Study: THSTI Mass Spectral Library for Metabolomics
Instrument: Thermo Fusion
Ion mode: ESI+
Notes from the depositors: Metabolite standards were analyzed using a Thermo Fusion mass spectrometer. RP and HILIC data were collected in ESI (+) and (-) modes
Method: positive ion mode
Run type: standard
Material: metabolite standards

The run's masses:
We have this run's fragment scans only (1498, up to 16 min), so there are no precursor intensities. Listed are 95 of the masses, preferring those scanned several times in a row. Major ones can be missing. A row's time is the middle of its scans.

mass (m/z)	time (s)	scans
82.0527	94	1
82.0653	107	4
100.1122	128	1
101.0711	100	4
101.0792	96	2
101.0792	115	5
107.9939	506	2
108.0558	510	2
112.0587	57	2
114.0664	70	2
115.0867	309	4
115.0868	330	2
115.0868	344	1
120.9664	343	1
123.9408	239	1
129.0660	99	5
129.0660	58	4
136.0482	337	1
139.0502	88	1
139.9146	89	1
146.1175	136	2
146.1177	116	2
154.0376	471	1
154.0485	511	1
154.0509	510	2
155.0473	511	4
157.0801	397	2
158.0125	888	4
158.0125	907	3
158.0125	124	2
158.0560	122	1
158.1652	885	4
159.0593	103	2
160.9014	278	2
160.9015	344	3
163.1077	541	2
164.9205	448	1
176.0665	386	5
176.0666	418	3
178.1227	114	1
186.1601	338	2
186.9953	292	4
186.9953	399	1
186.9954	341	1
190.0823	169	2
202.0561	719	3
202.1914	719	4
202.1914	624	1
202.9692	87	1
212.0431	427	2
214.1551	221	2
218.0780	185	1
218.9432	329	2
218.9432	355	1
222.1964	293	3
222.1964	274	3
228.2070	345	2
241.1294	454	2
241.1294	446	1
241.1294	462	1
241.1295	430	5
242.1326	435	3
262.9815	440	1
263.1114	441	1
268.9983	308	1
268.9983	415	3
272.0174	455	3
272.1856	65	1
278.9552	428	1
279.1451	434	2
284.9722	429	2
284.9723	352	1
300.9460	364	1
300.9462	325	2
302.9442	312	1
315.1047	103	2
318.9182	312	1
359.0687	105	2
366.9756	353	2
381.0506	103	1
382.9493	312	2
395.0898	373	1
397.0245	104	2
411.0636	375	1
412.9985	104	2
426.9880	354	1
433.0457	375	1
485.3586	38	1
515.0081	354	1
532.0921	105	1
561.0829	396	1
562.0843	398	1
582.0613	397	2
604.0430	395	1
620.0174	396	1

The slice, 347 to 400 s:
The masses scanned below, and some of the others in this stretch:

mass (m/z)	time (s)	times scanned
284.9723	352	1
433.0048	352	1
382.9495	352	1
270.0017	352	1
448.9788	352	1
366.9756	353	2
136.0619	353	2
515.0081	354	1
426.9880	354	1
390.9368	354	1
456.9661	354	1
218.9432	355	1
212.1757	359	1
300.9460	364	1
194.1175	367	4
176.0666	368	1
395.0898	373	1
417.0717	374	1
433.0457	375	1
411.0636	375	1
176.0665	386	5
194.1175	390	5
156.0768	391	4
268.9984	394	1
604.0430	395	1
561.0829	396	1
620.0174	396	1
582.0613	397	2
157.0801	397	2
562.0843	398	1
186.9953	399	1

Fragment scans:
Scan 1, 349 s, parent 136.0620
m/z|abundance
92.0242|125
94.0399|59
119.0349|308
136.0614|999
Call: Composition C5H6N5+; not identified further. Estimated probability 1.00.
Annotated peaks:
  92.0242 = C4H2N3+ loss of CH4N2
  94.0399 = C4H4N3+ loss of CH2N2
  119.0349 = C5H3N4+ loss of NH3
  136.0614 = C5H6N5+ (precursor)

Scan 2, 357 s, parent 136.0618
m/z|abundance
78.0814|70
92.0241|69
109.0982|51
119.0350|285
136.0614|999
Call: Composition C5H6N5+; not identified further. Estimated probability 1.00. Class: Imidazopyrimidines.
Annotated peaks:
  92.0241 = C4H2N3+ loss of CH4N2
  119.0350 = C5H3N4+ loss of NH3
  136.0614 = C5H6N5+ (precursor)

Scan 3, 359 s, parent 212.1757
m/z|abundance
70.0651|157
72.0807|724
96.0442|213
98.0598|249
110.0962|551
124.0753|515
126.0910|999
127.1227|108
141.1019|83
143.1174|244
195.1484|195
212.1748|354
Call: Ion C11H22N3O+, likely [M+H]+ of C11H21N3O; structure open. Estimated probability 0.85.
Annotated peaks:
  70.0651 = C4H8N+
  72.0807 = C4H10N+
  96.0442 = C5H6NO+
  98.0598 = C5H8NO+
  110.0962 = C7H12N+
  124.0753 = C7H10NO+ loss of C4H12N2
  126.0910 = C7H12NO+ loss of C4H10N2
  127.1227 = C7H15N2+ loss of C4H7NO
  141.1019 = C7H13N2O+ loss of C4H9N
  143.1174 = C7H15N2O+ loss of C4H7N
  195.1484 = C11H19N2O+ loss of NH3
  212.1748 = C11H22N3O+ (precursor)
Candidates for C11H21N3O [M+H]+, with the chance of each:
  C#CCC(=O)NCCCNCCCCN (in silico): 0.14
  other: 0.86

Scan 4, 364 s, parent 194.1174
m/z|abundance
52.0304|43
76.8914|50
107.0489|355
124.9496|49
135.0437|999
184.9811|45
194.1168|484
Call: Composition C11H16NO2+; not identified further. Estimated probability 0.98.
Annotated peaks:
  107.0489 = C7H7O+ loss of C4H9NO
  135.0437 = C8H7O2+ loss of C3H9N
  194.1168 = C11H16NO2+ (precursor)

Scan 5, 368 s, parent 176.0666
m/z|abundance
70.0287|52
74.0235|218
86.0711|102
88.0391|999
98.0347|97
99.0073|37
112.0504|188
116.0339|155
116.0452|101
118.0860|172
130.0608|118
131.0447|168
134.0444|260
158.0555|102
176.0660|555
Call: Ion C5H10N3O4+, likely [M+H]+ of C5H9N3O4; structure open. Estimated probability 1.00. Class: Carboxylic acids and derivatives.
Annotated peaks:
  70.0287 = C3H4NO+
  74.0235 = C2H4NO2+
  86.0711 = C3H8N3+ loss of C2H2O4
  88.0391 = C3H6NO2+ loss of C2H4N2O2
  98.0347 = C3H4N3O+ loss of C2H6O3
  112.0504 = C4H6N3O+ loss of CH2O2 + H2O
  116.0339 = C4H6NO3+ loss of CH4N2O
  116.0452 = C3H6N3O2+ loss of C2H4O2
  130.0608 = C4H8N3O2+ loss of CH2O2
  131.0447 = C4H7N2O3+ loss of CH3NO
  134.0444 = C4H8NO4+ loss of CH2N2
  158.0555 = C5H8N3O3+ loss of H2O
  176.0660 = C5H10N3O4+ (precursor)
Candidates for C5H9N3O4 [M+H]+, with the chance of each:
  Guanidinosuccinate, N=C(N)NC(CC(=O)O)C(=O)O: 0.45
  other: 0.55

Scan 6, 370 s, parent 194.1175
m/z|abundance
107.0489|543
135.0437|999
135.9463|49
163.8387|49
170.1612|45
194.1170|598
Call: Composition C11H16NO2+; not identified further. Estimated probability 0.99.
Annotated peaks:
  107.0489 = C7H7O+ loss of C4H9NO
  135.0437 = C8H7O2+ loss of C3H9N
  194.1170 = C11H16NO2+ (precursor)

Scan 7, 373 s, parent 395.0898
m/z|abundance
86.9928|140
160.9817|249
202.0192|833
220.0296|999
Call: Not annotated.

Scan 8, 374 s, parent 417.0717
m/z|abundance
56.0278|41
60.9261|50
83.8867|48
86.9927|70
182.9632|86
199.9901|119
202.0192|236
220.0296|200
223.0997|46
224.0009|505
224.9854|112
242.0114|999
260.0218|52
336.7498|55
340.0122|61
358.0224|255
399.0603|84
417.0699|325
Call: Formula candidates: C17H16F3N2O5S+, score 0.10.

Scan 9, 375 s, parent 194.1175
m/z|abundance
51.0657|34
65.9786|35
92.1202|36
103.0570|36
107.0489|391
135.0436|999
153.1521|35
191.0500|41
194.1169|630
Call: Composition C11H16NO2+; not identified further. Estimated probability 0.99.
Annotated peaks:
  107.0489 = C7H7O+ loss of C4H9NO
  135.0436 = C8H7O2+ loss of C3H9N
  194.1169 = C11H16NO2+ (precursor)

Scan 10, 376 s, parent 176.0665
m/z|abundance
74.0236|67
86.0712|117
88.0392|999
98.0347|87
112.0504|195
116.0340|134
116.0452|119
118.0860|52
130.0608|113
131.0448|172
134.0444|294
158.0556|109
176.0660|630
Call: Ion C5H10N3O4+, likely [M+H]+ of C5H9N3O4; structure open. Estimated probability 1.00. Class: Carboxylic acids and derivatives.
Annotated peaks:
  74.0236 = C2H4NO2+
  86.0712 = C3H8N3+ loss of C2H2O4
  88.0392 = C3H6NO2+ loss of C2H4N2O2
  98.0347 = C3H4N3O+ loss of C2H6O3
  112.0504 = C4H6N3O+ loss of CH2O2 + H2O
  116.0340 = C4H6NO3+ loss of CH4N2O
  116.0452 = C3H6N3O2+ loss of C2H4O2
  130.0608 = C4H8N3O2+ loss of CH2O2
  131.0448 = C4H7N2O3+ loss of CH3NO
  134.0444 = C4H8NO4+ loss of CH2N2
  158.0556 = C5H8N3O3+ loss of H2O
  176.0660 = C5H10N3O4+ (precursor)
Candidates for C5H9N3O4 [M+H]+, with the chance of each:
  Guanidinosuccinate, N=C(N)NC(CC(=O)O)C(=O)O: 0.45
  other: 0.55

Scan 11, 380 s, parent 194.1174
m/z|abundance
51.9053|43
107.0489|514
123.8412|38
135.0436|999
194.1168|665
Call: Composition C11H16NO2+; not identified further. Estimated probability 0.99.
Annotated peaks:
  107.0489 = C7H7O+ loss of C4H9NO
  135.0436 = C8H7O2+ loss of C3H9N
  194.1168 = C11H16NO2+ (precursor)

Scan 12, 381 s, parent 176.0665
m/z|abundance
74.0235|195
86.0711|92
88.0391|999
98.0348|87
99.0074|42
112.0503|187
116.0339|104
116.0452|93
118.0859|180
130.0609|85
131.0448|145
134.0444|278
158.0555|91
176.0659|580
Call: Ion C5H10N3O4+, likely [M+H]+ of C5H9N3O4; structure open. Estimated probability 1.00. Class: Carboxylic acids and derivatives.
Annotated peaks:
  74.0235 = C2H4NO2+
  86.0711 = C3H8N3+ loss of C2H2O4
  88.0391 = C3H6NO2+ loss of C2H4N2O2
  98.0348 = C3H4N3O+ loss of C2H6O3
  99.0074 = C4H3O3+ loss of CH7N3O
  112.0503 = C4H6N3O+ loss of CH2O2 + H2O
  116.0339 = C4H6NO3+ loss of CH4N2O
  116.0452 = C3H6N3O2+ loss of C2H4O2
  130.0609 = C4H8N3O2+ loss of CH2O2
  131.0448 = C4H7N2O3+ loss of CH3NO
  134.0444 = C4H8NO4+ loss of CH2N2
  158.0555 = C5H8N3O3+ loss of H2O
  176.0659 = C5H10N3O4+ (precursor)
Candidates for C5H9N3O4 [M+H]+, with the chance of each:
  Guanidinosuccinate, N=C(N)NC(CC(=O)O)C(=O)O: 0.45
  other: 0.55

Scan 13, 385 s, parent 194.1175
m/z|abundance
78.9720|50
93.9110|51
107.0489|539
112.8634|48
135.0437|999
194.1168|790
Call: Composition C11H16NO2+; not identified further. Estimated probability 0.99.
Annotated peaks:
  107.0489 = C7H7O+ loss of C4H9NO
  135.0437 = C8H7O2+ loss of C3H9N
  194.1168 = C11H16NO2+ (precursor)

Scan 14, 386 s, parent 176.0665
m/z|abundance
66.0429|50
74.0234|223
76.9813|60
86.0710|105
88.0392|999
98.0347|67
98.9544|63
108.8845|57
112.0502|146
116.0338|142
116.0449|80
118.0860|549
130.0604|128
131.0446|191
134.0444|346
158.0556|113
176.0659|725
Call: Ion C5H10N3O4+, likely [M+H]+ of C5H9N3O4; structure open. Estimated probability 1.00. Class: Carboxylic acids and derivatives.
Annotated peaks:
  74.0234 = C2H4NO2+
  86.0710 = C3H8N3+ loss of C2H2O4
  88.0392 = C3H6NO2+ loss of C2H4N2O2
  98.0347 = C3H4N3O+ loss of C2H6O3
  112.0502 = C4H6N3O+ loss of CH2O2 + H2O
  116.0338 = C4H6NO3+ loss of CH4N2O
  116.0449 = C3H6N3O2+ loss of C2H4O2
  130.0604 = C4H8N3O2+ loss of CH2O2
  131.0446 = C4H7N2O3+ loss of CH3NO
  134.0444 = C4H8NO4+ loss of CH2N2
  158.0556 = C5H8N3O3+ loss of H2O
  176.0659 = C5H10N3O4+ (precursor)
Candidates for C5H9N3O4 [M+H]+, with the chance of each:
  Guanidinosuccinate, N=C(N)NC(CC(=O)O)C(=O)O: 0.45
  other: 0.55

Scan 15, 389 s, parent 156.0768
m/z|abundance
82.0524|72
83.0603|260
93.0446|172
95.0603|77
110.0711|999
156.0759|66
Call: histidine, C6H9N3O2, [M+H]+, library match (level 2). SMILES NC(Cc1cnc[nH]1)C(=O)O. Compound class: Organic acids and derivatives > Carboxylic acids and derivatives.
Annotated peaks:
  83.0603 = C4H7N2+ (piece *Cc1cnc[nH]1)
  93.0446 = C5H5N2+ loss of CH5NO2
  95.0603 = C5H7N2+ loss of CH3NO2
  110.0711 = C5H8N3+ histidine immonium
  156.0759 = C6H10N3O2+ (precursor)

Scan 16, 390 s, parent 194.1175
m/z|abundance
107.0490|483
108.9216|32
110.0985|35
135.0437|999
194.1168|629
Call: Composition C11H16NO2+; not identified further. Estimated probability 0.99.
Annotated peaks:
  107.0490 = C7H7O+ loss of C4H9NO
  135.0437 = C8H7O2+ loss of C3H9N
  194.1168 = C11H16NO2+ (precursor)

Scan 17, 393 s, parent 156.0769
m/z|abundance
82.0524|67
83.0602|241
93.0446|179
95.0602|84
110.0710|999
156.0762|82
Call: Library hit: histidine; C6H9N3O2; [M+H]+; NC(Cc1cnc[nH]1)C(=O)O. Compound class: Organic acids and derivatives > Carboxylic acids and derivatives.
Annotated peaks:
  83.0602 = C4H7N2+ (piece *Cc1cnc[nH]1)
  93.0446 = C5H5N2+ loss of CH5NO2
  95.0602 = C5H7N2+ loss of CH3NO2
  110.0710 = C5H8N3+ histidine immonium
  156.0762 = C6H10N3O2+ (precursor)

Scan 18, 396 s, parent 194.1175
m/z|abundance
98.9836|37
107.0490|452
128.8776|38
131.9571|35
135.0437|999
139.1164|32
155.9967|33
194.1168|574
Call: Composition C11H16NO2+; not identified further. Estimated probability 0.99.
Annotated peaks:
  107.0490 = C7H7O+ loss of C4H9NO
  135.0437 = C8H7O2+ loss of C3H9N
  194.1168 = C11H16NO2+ (precursor)

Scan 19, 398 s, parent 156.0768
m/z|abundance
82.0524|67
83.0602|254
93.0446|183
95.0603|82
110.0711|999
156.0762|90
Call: Putatively histidine (C6H9N3O2, [M+H]+): NC(Cc1cnc[nH]1)C(=O)O. Compound class: Organic acids and derivatives > Carboxylic acids and derivatives.
Annotated peaks:
  83.0602 = C4H7N2+ (piece *Cc1cnc[nH]1)
  93.0446 = C5H5N2+ loss of CH5NO2
  95.0603 = C5H7N2+ loss of CH3NO2
  110.0711 = C5H8N3+ histidine immonium
  156.0762 = C6H10N3O2+ (precursor)

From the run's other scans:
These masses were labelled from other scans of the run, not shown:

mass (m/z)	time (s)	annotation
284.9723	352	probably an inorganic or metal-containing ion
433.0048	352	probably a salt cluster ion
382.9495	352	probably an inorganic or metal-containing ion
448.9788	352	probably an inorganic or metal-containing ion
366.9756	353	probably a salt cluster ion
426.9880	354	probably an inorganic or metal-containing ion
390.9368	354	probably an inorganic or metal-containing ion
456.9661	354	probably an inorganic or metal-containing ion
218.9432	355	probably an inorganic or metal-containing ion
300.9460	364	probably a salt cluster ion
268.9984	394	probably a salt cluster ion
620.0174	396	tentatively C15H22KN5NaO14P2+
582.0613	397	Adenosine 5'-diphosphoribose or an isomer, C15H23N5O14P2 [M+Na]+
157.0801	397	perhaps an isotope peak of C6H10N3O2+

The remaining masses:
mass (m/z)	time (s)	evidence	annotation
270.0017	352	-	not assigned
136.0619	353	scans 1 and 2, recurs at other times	C5H6N5+ (perhaps background, or a peak's tail)
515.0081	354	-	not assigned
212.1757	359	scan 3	probably C11H21N3O [M+H]+
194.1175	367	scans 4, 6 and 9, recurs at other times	C11H16NO2+ (perhaps background, or a peak's tail)
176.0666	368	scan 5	probably C5H9N3O4 [M+H]+
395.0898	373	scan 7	not assigned
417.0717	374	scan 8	not assigned
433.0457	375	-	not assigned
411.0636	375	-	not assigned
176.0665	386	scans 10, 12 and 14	probably C5H9N3O4 [M+H]+
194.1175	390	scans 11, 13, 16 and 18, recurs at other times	C11H16NO2+ (perhaps background, or a peak's tail)
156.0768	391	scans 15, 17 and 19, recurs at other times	putatively histidine, C6H9N3O2 [M+H]+ (perhaps background, or a peak's tail)
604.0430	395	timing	probably [M+2Na-H]+ of the molecule that gives 582.0613 (Adenosine 5'-diphosphoribose or an isomer)
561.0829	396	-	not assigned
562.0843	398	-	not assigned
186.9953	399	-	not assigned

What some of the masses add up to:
- At 397 s, 2 masses probably come from one molecule, Adenosine 5'-diphosphoribose or an isomer (C15H23N5O14P2): 582.0613 [M+Na]+ and 604.0430 [M+2Na-H]+.